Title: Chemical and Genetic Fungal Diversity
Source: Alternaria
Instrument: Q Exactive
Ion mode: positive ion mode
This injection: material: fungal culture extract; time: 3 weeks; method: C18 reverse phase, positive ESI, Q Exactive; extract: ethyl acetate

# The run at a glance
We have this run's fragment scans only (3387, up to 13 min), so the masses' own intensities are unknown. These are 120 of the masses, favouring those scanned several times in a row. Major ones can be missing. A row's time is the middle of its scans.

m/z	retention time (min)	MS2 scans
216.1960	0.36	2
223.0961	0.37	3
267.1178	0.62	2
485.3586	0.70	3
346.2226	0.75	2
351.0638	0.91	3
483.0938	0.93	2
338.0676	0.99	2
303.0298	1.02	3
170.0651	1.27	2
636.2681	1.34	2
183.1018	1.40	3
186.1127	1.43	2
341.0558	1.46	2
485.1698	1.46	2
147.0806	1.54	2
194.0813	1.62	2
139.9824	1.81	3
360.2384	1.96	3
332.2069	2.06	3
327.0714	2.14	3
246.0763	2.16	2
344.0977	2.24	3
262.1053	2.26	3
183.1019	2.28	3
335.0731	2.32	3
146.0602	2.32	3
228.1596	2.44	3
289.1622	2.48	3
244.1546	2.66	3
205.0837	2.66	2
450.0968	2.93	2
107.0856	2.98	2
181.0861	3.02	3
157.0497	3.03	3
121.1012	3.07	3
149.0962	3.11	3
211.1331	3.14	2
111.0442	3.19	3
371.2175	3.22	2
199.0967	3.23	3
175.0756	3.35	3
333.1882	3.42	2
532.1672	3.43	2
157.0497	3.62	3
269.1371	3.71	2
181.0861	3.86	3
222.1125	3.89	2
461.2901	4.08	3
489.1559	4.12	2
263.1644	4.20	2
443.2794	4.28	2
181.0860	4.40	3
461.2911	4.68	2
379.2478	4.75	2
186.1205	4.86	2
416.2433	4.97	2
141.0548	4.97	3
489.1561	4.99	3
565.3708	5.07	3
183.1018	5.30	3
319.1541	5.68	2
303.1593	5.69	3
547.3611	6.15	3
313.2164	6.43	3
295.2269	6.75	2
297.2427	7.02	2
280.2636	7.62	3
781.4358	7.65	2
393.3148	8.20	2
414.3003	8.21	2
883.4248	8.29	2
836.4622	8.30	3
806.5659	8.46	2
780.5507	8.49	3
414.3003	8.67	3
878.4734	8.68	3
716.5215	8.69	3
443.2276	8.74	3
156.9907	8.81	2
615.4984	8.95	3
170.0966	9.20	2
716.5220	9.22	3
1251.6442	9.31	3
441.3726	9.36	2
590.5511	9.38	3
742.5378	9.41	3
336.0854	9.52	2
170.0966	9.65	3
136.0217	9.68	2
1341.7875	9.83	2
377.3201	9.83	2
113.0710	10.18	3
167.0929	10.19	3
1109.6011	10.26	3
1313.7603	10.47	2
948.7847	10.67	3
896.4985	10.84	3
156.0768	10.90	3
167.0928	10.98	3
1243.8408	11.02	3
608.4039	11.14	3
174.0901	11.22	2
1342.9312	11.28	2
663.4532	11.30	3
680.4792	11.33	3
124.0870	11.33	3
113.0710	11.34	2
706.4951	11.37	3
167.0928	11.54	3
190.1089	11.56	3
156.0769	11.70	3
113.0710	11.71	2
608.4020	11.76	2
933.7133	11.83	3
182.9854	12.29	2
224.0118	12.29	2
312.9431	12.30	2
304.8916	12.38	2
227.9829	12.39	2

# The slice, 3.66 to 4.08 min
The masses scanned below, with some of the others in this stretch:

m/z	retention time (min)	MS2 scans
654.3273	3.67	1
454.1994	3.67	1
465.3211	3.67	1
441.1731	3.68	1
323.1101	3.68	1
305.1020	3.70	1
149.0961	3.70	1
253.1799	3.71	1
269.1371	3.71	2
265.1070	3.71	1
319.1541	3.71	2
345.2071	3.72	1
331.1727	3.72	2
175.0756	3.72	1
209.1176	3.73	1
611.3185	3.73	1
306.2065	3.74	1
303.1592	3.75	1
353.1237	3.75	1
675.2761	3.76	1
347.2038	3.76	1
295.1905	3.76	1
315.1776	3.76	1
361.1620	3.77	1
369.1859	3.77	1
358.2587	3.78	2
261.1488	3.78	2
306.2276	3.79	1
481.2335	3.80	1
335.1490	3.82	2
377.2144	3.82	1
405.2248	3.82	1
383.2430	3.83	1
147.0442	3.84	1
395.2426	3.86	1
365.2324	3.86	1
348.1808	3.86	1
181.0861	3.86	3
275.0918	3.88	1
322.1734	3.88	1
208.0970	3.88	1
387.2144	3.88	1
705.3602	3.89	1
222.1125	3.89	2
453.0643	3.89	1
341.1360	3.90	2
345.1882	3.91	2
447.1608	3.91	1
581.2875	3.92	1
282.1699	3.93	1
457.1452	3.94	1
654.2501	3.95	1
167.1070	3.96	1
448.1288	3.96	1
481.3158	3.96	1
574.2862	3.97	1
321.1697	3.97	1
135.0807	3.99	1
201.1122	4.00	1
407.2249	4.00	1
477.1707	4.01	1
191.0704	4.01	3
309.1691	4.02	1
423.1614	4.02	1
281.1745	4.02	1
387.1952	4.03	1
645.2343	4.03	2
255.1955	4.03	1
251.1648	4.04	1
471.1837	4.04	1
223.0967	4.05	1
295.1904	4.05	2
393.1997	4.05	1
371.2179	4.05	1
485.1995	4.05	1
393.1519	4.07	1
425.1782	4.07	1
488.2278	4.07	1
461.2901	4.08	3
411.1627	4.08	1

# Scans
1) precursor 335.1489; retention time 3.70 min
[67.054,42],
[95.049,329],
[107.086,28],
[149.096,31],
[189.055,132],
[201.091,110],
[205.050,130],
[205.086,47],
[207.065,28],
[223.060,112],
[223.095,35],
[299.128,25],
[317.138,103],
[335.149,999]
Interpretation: Likely formula C18H22O6 ([M+H]+, ion C18H23O6+).
Fragment ions:
- m/z 67.054 C5H7+
- m/z 95.049 C6H7O+
- m/z 107.086 C8H11+
- m/z 149.096 C10H13O+
- m/z 189.055 C11H9O3+
- m/z 201.091 C13H13O2+
- m/z 205.050 C11H9O4+
- m/z 205.086 C12H13O3+
- m/z 207.065 C11H11O4+
- m/z 223.060 C11H11O5+
- m/z 299.128 C18H19O4+ (2 H2O lost)
- m/z 317.138 C18H21O5+ (H2O lost)
- m/z 335.149 precursor

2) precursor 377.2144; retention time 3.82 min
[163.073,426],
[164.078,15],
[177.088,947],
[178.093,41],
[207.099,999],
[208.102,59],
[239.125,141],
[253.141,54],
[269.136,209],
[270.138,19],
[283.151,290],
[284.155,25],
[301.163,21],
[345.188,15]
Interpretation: Level 2: C14H28N6O6 | [M+H]+ | COCN(CO)c1nc(N(COC)COC)nc(N(COC)COC)n1.
Fragment ions:
- m/z 163.073 C6H7N6+
- m/z 177.088 C7H9N6+
- m/z 207.099 C8H11N6O+
- m/z 283.151 C11H19N6O3+
- m/z 301.163 C11H21N6O4+ (C3H8O2 lost)

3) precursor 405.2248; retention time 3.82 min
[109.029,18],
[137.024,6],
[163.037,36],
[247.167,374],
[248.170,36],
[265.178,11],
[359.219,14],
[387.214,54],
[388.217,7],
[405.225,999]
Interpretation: Likely formula C21H34O6 ([M+Na]+, ion C21H34NaO6+).
Candidates for C21H34O6 [M+Na]+, with the chance of each:
- BCA 6, CC(CCC(O)C(C)(C)O)C1=CCC(C)(O)C1CC1=C(O)C(O)CCC1=O 0.10
- Bicycloalternarene B, CC(=CCCC(C)(O)C1CC2=C(CCC(O)C2=O)O1)CCC(O)C(C)(C)O 0.05
- Bicycloalternarene A, CC(C)=CCCC(C)(O)C(O)CCC(C)(O)C1CC2=C(CCC(O)C2=O)O1 0.04
- other 0.81
Fragment ions:
- m/z 109.029 C6H5O2+
- m/z 163.037 C7H8NaO3+
- m/z 247.167 C14H24NaO2+
- m/z 387.214 C21H32NaO5+ (H2O lost)
- m/z 405.225 precursor

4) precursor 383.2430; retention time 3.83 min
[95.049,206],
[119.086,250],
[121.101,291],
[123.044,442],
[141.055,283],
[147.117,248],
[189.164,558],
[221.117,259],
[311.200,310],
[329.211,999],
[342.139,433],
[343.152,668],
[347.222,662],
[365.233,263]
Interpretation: Elutes with scan 3, and together they fit one molecule, C21H34O6, as [M+Na]+ there and [M+H]+ here. The ion is then C21H35O6+.
Fragment ions:
- m/z 95.049 C6H7O+
- m/z 119.086 C9H11+
- m/z 121.101 C9H13+
- m/z 123.044 C7H7O2+
- m/z 141.055 C7H9O3+
- m/z 147.117 C11H15+
- m/z 189.164 C14H21+
- m/z 221.117 C13H17O3+
- m/z 311.200 C21H27O2+
- m/z 329.211 C21H29O3+ (3 H2O lost)
- m/z 347.222 C21H31O4+ (2 H2O lost)
- m/z 365.233 C21H33O5+ (H2O lost)

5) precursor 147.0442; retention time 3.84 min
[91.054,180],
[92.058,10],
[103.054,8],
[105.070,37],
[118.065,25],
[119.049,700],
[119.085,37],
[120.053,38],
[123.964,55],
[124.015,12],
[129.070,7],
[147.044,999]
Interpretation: Composition C9H7O2+; not identified further.
Fragment ions:
- m/z 91.054 C7H7+ (C2O2 lost)
- m/z 119.049 C8H7O+ (CO lost)
- m/z 147.044 precursor

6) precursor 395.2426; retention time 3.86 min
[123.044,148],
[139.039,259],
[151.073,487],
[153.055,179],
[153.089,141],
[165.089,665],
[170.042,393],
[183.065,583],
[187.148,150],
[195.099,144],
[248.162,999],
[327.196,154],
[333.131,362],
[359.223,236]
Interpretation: Tentative composition C22H35O6+.
Fragment ions:
- m/z 123.044 C7H7O2+
- m/z 139.039 C7H7O3+
- m/z 153.055 C8H9O3+
- m/z 183.065 C9H11O4+
- m/z 187.148 C14H19+
- m/z 327.196 C21H27O3+
- m/z 359.223 C22H31O4+ (2 H2O lost)

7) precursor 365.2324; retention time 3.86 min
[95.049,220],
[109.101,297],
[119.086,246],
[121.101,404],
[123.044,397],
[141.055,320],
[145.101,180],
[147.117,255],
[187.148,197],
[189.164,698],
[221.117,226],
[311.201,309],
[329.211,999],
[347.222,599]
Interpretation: Composition C21H33O5+; not identified further.
Fragment ions:
- m/z 95.049 C6H7O+
- m/z 109.101 C8H13+
- m/z 119.086 C9H11+
- m/z 121.101 C9H13+
- m/z 123.044 C7H7O2+
- m/z 141.055 C7H9O3+
- m/z 145.101 C11H13+
- m/z 147.117 C11H15+
- m/z 187.148 C14H19+
- m/z 189.164 C14H21+
- m/z 221.117 C13H17O3+
- m/z 311.201 C21H27O2+ (3 H2O lost)
- m/z 329.211 C21H29O3+ (2 H2O lost)
- m/z 347.222 C21H31O4+ (H2O lost)

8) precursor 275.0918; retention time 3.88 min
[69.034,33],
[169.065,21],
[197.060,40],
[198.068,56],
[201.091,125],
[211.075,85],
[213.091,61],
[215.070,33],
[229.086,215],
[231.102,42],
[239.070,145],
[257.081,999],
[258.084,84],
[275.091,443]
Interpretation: Composition C15H15O5+; not identified further.
Fragment ions:
- m/z 201.091 C13H13O2+ (C2H2O3 lost)
- m/z 211.075 C14H11O2+ (CH2O2 + H2O lost)
- m/z 213.091 C14H13O2+ (CH2O3 lost)
- m/z 229.086 C14H13O3+ (CH2O2 lost)
- m/z 231.102 C14H15O3+ (CO2 lost)
- m/z 239.070 C15H11O3+ (2 H2O lost)
- m/z 257.081 C15H13O4+ (H2O lost)
- m/z 275.091 precursor

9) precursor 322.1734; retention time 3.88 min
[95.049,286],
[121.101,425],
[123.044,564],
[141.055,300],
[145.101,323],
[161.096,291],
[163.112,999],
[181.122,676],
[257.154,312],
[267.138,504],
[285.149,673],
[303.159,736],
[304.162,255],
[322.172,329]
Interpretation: Likely formula C18H24O5 ([M+H]+, ion C18H25O5+). What was isolated is the M+1 isotope of that ion.

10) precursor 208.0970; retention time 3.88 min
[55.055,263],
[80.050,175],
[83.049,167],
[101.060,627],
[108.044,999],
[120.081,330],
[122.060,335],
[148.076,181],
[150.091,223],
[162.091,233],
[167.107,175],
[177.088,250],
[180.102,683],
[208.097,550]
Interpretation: Composition C11H14NO3+; not identified further.
Candidates, with the chance of each:
- 5-[2-formyl-5-(hydroxymethyl)pyrrol-1-yl]pentanoic acid, O=Cc1ccc(CO)n1CCCCC(=O)O as [M+H-H2O]+ (in silico) 0.06
- CC(C)C1C(=O)OCc2ccc(C=O)n21 as [M+H]+ 0.06
- CC(CC(=O)O)Cn1c(C=O)ccc1CO as [M+H-H2O]+ (in silico) 0.03
- other 0.85
Fragment ions:
- m/z 55.055 C4H7+
- m/z 80.050 C5H6N+
- m/z 83.049 C5H7O+
- m/z 101.060 C5H9O2+
- m/z 108.044 C6H6NO+
- m/z 120.081 C8H10N+ (C3H4O3 lost)
- m/z 122.060 C7H8NO+ (C4H6O2 lost)
- m/z 148.076 C9H10NO+ (C2H4O2 lost)
- m/z 150.091 C9H12NO+ (C2H2O2 lost)
- m/z 162.091 C10H12NO+ (CH2O2 lost)
- m/z 180.102 C10H14NO2+ (CO lost)
- m/z 208.097 precursor

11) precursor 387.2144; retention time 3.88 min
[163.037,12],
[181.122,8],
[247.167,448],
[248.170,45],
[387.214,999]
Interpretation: Likely formula C21H32O5 ([M+Na]+, ion C21H32NaO5+).
Candidates for C21H32O5 [M+Na]+, with the chance of each:
- Talarolutin B, CC1CC(=O)C2=C(O1)OC1(C)CCC3C(C)(C)C(O)CC(O)C3(C)C1C2 0.22
- Tricycloalternarene 6a, CC(CCC(O)C(C)(C)O)C1=CCC2(C)OC3=C(CC12)C(=O)CCC3O 0.11
- Tricycloalternarene E, CC(CO)CCCC(C)C1=CCC2(C)OC3=C(CC12O)C(=O)C(O)CC3 0.11
- Tricycloalternarene 6b, CC(CCC(O)C(C)(C)O)C1=CCC2(C)OC3=C(CC12)C(=O)C(O)CC3 0.08
- other 0.48
Fragment ions:
- m/z 247.167 C14H24NaO2+
- m/z 387.214 precursor

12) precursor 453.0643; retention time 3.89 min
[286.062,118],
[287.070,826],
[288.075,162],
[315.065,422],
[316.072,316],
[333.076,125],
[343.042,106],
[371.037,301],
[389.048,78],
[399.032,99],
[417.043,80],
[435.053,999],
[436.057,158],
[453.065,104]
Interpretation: Likely formula C23H16O8S ([M+H]+, ion C23H17O8S+).
Fragment ions:
- m/z 286.062 C19H10O3+•
- m/z 287.070 C19H11O3+
- m/z 315.065 C20H11O4+
- m/z 316.072 C20H12O4+•
- m/z 333.076 C20H13O5+
- m/z 343.042 C21H11O3S+
- m/z 389.048 C22H13O5S+ (CH2O2 + H2O lost)
- m/z 417.043 C23H13O6S+ (2 H2O lost)
- m/z 435.053 C23H15O7S+ (H2O lost)
- m/z 453.065 precursor

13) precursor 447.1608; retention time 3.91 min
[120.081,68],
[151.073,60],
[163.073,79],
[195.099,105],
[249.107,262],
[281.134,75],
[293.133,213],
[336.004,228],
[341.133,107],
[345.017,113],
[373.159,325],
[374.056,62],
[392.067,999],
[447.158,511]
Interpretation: Mass differences fit C2H2O3 to 373.159. By mass alone: 120.081 C8H10N+.

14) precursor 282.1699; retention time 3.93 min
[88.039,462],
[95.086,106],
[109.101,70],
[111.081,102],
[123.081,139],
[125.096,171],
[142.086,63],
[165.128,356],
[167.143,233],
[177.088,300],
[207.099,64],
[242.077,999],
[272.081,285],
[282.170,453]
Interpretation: Tentative composition C15H24NO4+.

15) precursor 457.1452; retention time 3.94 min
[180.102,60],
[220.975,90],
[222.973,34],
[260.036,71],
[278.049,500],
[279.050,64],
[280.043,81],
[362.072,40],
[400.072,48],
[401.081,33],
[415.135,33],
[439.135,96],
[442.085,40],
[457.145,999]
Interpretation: Mass differences fit H2O to 439.135.

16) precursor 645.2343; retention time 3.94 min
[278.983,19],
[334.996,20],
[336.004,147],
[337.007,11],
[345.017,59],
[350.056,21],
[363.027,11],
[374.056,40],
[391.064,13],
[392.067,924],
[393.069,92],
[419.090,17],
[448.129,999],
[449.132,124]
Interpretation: Tentative composition C33H39O13+. What was isolated is the M+2 isotope of that ion.

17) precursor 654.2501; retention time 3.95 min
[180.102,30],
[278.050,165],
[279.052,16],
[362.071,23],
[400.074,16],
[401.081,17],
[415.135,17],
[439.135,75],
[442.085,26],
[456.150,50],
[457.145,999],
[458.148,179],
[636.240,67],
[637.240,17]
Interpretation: Formula C28H34F3N7O8 ([M+H]+), rings plus double bonds: 14. No structure assigned.
Fragment ions:
- m/z 278.050 C8H7F3N5O3+
- m/z 636.240 C28H33F3N7O7+ (H2O lost)

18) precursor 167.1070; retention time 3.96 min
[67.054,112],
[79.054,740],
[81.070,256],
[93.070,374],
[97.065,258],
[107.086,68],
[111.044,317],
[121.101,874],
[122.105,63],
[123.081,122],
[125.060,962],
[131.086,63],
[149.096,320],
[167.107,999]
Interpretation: Likely formula C10H14O2 ([M+H]+, ion C10H15O2+).
Fragment ions:
- m/z 67.054 C5H7+
- m/z 79.054 C6H7+ (C4H8O2 lost)
- m/z 81.070 C6H9+ (C4H6O2 lost)
- m/z 93.070 C7H9+ (C3H6O2 lost)
- m/z 97.065 C6H9O+ (C4H6O lost)
- m/z 107.086 C8H11+ (C2H4O2 lost)
- m/z 111.044 C6H7O2+ (C4H8 lost)
- m/z 121.101 C9H13+ (CH2O2 lost)
- m/z 123.081 C8H11O+ (C2H4O lost)
- m/z 125.060 C7H9O2+ (C3H6 lost)
- m/z 131.086 C10H11+ (2 H2O lost)
- m/z 149.096 C10H13O+ (H2O lost)
- m/z 167.107 precursor

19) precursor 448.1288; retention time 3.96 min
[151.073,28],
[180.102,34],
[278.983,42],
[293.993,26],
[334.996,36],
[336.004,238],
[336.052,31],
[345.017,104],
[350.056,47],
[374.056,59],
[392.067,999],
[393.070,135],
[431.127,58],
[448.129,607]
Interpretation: Likely metal adduct ion.

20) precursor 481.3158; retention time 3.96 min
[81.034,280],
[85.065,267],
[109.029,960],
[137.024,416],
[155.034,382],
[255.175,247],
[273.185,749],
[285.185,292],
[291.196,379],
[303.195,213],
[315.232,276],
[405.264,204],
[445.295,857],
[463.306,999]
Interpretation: Composition C27H45O7+; not identified further.
Fragment ions:
- m/z 81.034 C5H5O+
- m/z 85.065 C5H9O+
- m/z 109.029 C6H5O2+
- m/z 137.024 C7H5O3+
- m/z 155.034 C7H7O4+
- m/z 255.175 C18H23O+
- m/z 273.185 C18H25O2+
- m/z 291.196 C18H27O3+
- m/z 303.195 C19H27O3+
- m/z 315.232 C21H31O2+
- m/z 405.264 C24H37O5+ (C3H8O2 lost)
- m/z 445.295 C27H41O5+ (2 H2O lost)
- m/z 463.306 C27H43O6+ (H2O lost)

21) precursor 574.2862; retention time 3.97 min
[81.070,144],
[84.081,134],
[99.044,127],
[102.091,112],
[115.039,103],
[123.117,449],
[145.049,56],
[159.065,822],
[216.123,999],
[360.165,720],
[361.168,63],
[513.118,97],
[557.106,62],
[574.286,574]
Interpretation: Tentative composition C27H44NO12+.
Fragment ions:
- m/z 81.070 C6H9+
- m/z 84.081 C5H10N+
- m/z 99.044 C5H7O2+
- m/z 102.091 C5H12NO+
- m/z 115.039 C5H7O3+
- m/z 123.117 C9H15+
- m/z 145.049 C6H9O4+
- m/z 159.065 C7H11O4+
- m/z 216.123 C10H18NO4+
- m/z 360.165 C16H26NO8+
- m/z 574.286 precursor

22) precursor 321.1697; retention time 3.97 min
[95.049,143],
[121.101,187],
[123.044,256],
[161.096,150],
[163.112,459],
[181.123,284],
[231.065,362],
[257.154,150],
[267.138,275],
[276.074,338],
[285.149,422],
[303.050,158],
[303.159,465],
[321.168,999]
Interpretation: Best formula C18H24O5 as [M+H]+; not identified further.
Fragment ions:
- m/z 95.049 C6H7O+
- m/z 121.101 C9H13+
- m/z 123.044 C7H7O2+
- m/z 161.096 C11H13O+
- m/z 163.112 C11H15O+
- m/z 181.123 C11H17O2+
- m/z 257.154 C17H21O2+ (CH2O2 + H2O lost)
- m/z 267.138 C18H19O2+ (3 H2O lost)
- m/z 285.149 C18H21O3+ (2 H2O lost)
- m/z 303.159 C18H23O4+ (H2O lost)
- m/z 321.168 precursor

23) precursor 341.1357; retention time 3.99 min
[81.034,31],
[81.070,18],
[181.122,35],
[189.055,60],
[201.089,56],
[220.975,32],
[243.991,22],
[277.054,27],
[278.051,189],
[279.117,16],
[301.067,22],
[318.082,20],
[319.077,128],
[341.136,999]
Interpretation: Composition C18H22NaO5+; not identified further. Another ion of the same compound would help confirm this.

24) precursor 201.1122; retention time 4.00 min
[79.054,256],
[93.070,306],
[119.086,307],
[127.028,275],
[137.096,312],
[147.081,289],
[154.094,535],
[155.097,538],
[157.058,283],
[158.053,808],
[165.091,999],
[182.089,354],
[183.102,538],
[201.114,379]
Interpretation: Likely formula C10H16O4 ([M+H]+, ion C10H17O4+).

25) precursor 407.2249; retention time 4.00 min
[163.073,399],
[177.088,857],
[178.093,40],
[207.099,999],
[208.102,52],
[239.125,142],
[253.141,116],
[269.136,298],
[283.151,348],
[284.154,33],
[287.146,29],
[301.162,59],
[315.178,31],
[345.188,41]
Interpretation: Likely formula C15H30N6O7 ([M+H]+, ion C15H31N6O7+).
Candidates for C15H30N6O7 [M+H]+, with the chance of each:
- COCOCN(COC)c1nc(N(CO)COC)nc(N(COC)COC)n1 0.49
- other 0.51
Fragment ions:
- m/z 163.073 C6H7N6+
- m/z 177.088 C7H9N6+
- m/z 207.099 C8H11N6O+
- m/z 301.162 C11H21N6O4+
- m/z 345.188 C13H25N6O5+ (C2H6O2 lost)

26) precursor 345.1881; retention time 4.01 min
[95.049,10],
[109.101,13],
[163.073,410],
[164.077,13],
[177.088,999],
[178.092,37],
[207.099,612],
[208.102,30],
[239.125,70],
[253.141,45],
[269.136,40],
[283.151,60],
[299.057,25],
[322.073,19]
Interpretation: Tentative composition C13H25N6O5+. Another ion of the same compound would help confirm this.
Fragment ions:
- m/z 163.073 C6H7N6+
- m/z 177.088 C7H9N6+
- m/z 239.125 C9H15N6O2+
- m/z 253.141 C10H17N6O2+ (C3H8O3 lost)
- m/z 269.136 C10H17N6O3+ (C3H8O2 lost)
- m/z 283.151 C11H19N6O3+ (C2H6O2 lost)

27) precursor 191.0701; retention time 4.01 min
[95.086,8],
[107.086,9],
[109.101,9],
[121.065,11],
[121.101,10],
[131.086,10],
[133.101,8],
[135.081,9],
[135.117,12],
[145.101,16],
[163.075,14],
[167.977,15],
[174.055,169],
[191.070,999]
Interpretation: Likely calcium adduct ion: CaC5H15N2O3+.

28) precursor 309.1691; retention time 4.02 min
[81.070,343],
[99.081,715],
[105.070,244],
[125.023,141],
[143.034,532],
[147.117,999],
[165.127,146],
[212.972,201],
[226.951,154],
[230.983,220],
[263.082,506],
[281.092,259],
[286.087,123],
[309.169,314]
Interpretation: Mass differences fit C6H10O5 to 147.117. By mass alone: 165.127 C11H17O+, 147.117 C11H15+, 143.034 C6H7O4+, 125.023 C6H5O3+, 105.070 C8H9+, 99.081 C6H11O+, 81.070 C6H9+.

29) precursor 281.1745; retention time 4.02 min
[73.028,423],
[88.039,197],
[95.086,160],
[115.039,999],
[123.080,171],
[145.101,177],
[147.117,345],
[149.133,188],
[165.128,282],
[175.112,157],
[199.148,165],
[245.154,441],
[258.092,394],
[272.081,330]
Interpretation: Likely formula C16H24O4 ([M+H]+, ion C16H25O4+).
Fragment ions:
- m/z 73.028 C3H5O2+
- m/z 95.086 C7H11+
- m/z 115.039 C5H7O3+
- m/z 123.080 C8H11O+
- m/z 145.101 C11H13+
- m/z 147.117 C11H15+
- m/z 149.133 C11H17+
- m/z 165.128 C11H17O+
- m/z 175.112 C12H15O+
- m/z 199.148 C15H19+
- m/z 245.154 C16H21O2+ (2 H2O lost)

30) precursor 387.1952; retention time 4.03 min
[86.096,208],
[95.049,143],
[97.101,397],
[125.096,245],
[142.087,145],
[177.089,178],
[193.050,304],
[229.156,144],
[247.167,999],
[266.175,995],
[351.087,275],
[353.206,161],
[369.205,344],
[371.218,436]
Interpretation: Mass differences fit H2S to 353.206. By mass alone: 142.087 C7H12NO2+, 125.096 C8H13O+, 97.101 C7H13+, 95.049 C6H7O+, 86.096 C5H12N+. Often a marker: 86.096 (leucine or isoleucine immonium); isomers are possible.

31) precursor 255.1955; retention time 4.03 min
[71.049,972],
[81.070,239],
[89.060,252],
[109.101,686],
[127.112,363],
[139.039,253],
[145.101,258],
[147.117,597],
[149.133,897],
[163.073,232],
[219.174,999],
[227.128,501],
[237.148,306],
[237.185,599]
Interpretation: Composition C15H27O3+; not identified further.
Fragment ions:
- m/z 71.049 C4H7O+
- m/z 81.070 C6H9+
- m/z 109.101 C8H13+
- m/z 127.112 C8H15O+
- m/z 149.133 C11H17+
- m/z 219.174 C15H23O+ (2 H2O lost)
- m/z 237.185 C15H25O2+ (H2O lost)

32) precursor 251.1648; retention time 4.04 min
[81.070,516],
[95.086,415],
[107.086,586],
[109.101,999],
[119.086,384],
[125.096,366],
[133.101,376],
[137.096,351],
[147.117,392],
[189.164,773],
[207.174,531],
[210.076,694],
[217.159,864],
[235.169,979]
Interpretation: Tentative composition C15H23O3+.
Fragment ions:
- m/z 81.070 C6H9+
- m/z 95.086 C7H11+
- m/z 107.086 C8H11+
- m/z 109.101 C8H13+
- m/z 119.086 C9H11+
- m/z 125.096 C8H13O+
- m/z 133.101 C10H13+
- m/z 137.096 C9H13O+
- m/z 147.117 C11H15+
- m/z 189.164 C14H21+ (CH2O3 lost)
- m/z 207.174 C14H23O+ (CO2 lost)

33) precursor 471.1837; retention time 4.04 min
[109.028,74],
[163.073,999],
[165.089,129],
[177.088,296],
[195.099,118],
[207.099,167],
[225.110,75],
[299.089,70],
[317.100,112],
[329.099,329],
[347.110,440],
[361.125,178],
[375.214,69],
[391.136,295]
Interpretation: Tentative composition C20H32NaO11+. Another ion of the same compound would help confirm this.
Fragment ions:
- m/z 109.028 C6H5O2+
- m/z 163.073 C8H12NaO2+
- m/z 165.089 C8H14NaO2+
- m/z 177.088 C9H14NaO2+
- m/z 195.099 C9H16NaO3+
- m/z 207.099 C10H16NaO3+
- m/z 225.110 C10H18NaO4+

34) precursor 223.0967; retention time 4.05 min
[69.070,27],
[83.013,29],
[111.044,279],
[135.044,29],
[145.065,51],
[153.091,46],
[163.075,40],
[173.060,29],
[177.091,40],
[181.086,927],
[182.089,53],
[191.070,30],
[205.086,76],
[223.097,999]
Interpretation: Composition C12H15O4+; not identified further.
Fragment ions:
- m/z 111.044 C6H7O2+
- m/z 145.065 C10H9O+ (C2H6O3 lost)
- m/z 153.091 C9H13O2+ (C3H2O2 lost)
- m/z 163.075 C10H11O2+ (C2H4O2 lost)
- m/z 177.091 C11H13O2+ (CH2O2 lost)
- m/z 181.086 C10H13O3+ (C2H2O lost)
- m/z 205.086 C12H13O3+ (H2O lost)
- m/z 223.097 precursor

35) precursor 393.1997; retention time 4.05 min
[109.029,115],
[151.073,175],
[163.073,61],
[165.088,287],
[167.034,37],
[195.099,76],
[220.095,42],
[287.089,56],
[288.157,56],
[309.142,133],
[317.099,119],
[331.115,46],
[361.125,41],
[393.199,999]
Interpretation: Likely formula C18H30N2O6 ([M+Na]+, ion C18H30N2NaO6+).
Fragment ions:
- m/z 109.029 C6H5O2+
- m/z 151.073 C7H12NaO2+
- m/z 163.073 C8H12NaO2+
- m/z 165.088 C8H14NaO2+
- m/z 167.034 C8H7O4+
- m/z 195.099 C9H16NaO3+
- m/z 220.095 C10H15NNaO3+
- m/z 288.157 C15H23NNaO3+
- m/z 309.142 C13H22N2NaO5+ (C5H8O lost)
- m/z 393.199 precursor

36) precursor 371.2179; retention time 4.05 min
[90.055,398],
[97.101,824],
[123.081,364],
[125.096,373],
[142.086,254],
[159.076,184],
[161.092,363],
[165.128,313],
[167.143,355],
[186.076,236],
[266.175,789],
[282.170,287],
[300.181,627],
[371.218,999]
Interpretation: Appears at about the same time as scan 35, and together they fit one molecule, C18H30N2O6, as [M+Na]+ there and [M+H]+ here. So this ion is probably C18H31N2O6+.
Fragment ions:
- m/z 90.055 C3H8NO2+
- m/z 97.101 C7H13+
- m/z 123.081 C8H11O+
- m/z 125.096 C8H13O+
- m/z 142.086 C7H12NO2+
- m/z 159.076 C6H11N2O3+
- m/z 161.092 C6H13N2O3+
- m/z 165.128 C11H17O+
- m/z 167.143 C11H19O+
- m/z 186.076 C8H12NO4+
- m/z 266.175 C15H24NO3+
- m/z 282.170 C15H24NO4+ (C3H7NO2 lost)
- m/z 300.181 C15H26NO5+ (C3H5NO lost)
- m/z 371.218 precursor

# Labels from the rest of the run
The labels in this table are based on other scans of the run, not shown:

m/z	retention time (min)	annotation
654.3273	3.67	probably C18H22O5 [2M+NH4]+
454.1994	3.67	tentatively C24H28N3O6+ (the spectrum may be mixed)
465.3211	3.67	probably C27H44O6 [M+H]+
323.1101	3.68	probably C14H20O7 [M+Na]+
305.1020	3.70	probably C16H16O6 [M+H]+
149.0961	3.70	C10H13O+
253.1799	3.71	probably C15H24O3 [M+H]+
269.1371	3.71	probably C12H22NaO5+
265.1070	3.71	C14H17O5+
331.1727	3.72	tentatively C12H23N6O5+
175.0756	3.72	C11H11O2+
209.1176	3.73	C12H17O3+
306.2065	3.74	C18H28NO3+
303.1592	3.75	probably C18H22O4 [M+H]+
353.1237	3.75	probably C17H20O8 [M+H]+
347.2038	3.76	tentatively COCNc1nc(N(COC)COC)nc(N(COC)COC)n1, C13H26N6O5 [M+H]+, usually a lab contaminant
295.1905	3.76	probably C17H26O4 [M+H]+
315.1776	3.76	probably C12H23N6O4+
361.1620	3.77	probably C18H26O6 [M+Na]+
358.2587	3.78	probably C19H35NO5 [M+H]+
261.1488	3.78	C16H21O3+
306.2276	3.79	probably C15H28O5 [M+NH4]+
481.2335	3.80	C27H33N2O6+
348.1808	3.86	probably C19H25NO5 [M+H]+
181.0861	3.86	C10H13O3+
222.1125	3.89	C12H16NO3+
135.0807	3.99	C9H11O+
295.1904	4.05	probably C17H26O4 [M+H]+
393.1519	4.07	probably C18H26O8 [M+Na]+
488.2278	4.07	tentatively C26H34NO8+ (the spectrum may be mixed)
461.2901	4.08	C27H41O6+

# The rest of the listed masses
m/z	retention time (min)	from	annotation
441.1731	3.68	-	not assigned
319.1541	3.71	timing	probably [M+H]+ of the molecule that gives 654.3273 (C18H22O5)
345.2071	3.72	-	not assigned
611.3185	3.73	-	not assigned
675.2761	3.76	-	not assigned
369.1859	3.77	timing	probably [M+Na]+ of the molecule that gives 347.2038 (tentatively COCNc1nc(N(COC)COC)nc(N(COC)COC)n1), usually a lab contaminant
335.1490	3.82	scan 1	probably C18H22O6 [M+H]+
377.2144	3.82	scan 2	putatively COCN(CO)c1nc(N(COC)COC)nc(N(COC)COC)n1, C14H28N6O6 [M+H]+, usually a lab contaminant
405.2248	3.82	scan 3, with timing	probably [M+Na]+ of the molecule that gives 383.2430 (C21H34O6)
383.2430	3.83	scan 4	probably C21H34O6 [M+H]+
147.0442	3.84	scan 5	C9H7O2+
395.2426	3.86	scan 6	tentatively C22H35O6+
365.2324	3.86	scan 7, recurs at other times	C21H33O5+ (perhaps background, or a peak's tail)
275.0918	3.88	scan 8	C15H15O5+
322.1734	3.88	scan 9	perhaps an isotope peak of C18H25O5+
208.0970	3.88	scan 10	C11H14NO3+
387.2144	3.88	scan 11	probably C21H32O5 [M+Na]+
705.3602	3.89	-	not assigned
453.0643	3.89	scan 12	probably C23H16O8S [M+H]+
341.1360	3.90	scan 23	probably C18H22NaO5+
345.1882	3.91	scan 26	tentatively C13H25N6O5+
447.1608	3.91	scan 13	not assigned
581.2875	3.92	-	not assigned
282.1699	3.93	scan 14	tentatively C15H24NO4+
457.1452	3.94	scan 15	not assigned
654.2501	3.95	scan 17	probably C28H34F3N7O8 [M+H]+
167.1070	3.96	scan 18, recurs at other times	probably C10H14O2 [M+H]+ (perhaps background, or a peak's tail)
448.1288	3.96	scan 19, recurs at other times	probably a metal adduct ion (perhaps background, or a peak's tail)
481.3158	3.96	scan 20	C27H45O7+
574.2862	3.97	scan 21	tentatively C27H44NO12+
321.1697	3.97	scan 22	probably C18H24O5 [M+H]+
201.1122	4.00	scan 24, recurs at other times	probably C10H16O4 [M+H]+ (perhaps background, or a peak's tail)
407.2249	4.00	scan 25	probably C15H30N6O7 [M+H]+
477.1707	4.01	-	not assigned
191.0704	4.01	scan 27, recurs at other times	probably a calcium adduct ion (perhaps background, or a peak's tail)
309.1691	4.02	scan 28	not assigned
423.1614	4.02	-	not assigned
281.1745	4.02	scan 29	probably C16H24O4 [M+H]+
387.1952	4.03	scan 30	not assigned
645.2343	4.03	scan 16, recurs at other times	perhaps an isotope peak of C33H39O13+ (perhaps background, or a peak's tail)
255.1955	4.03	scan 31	C15H27O3+
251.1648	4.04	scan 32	tentatively C15H23O3+
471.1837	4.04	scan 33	tentatively C20H32NaO11+
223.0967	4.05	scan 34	C12H15O4+
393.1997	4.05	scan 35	probably C18H30N2O6 [M+Na]+
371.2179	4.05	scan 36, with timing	probably [M+H]+ of the molecule that gives 393.1997 (C18H30N2O6)
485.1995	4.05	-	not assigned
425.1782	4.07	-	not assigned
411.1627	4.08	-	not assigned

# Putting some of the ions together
- At 3.67 min, 2 masses probably come from one molecule, C18H22O5: 654.3273 [2M+NH4]+ and 319.1541 [M+H]+.
- At 3.76 min, 2 masses probably come from one molecule, tentatively COCNc1nc(N(COC)COC)nc(N(COC)COC)n1 (C13H26N6O5), usually a lab contaminant: 347.2038 [M+H]+ and 369.1859 [M+Na]+.
- At 3.83 min, 2 masses probably come from one molecule, C21H34O6: 383.2430 [M+H]+ and 405.2248 [M+Na]+.
- At 4.05 min, 2 masses probably come from one molecule, C18H30N2O6: 393.1997 [M+Na]+ and 371.2179 [M+H]+.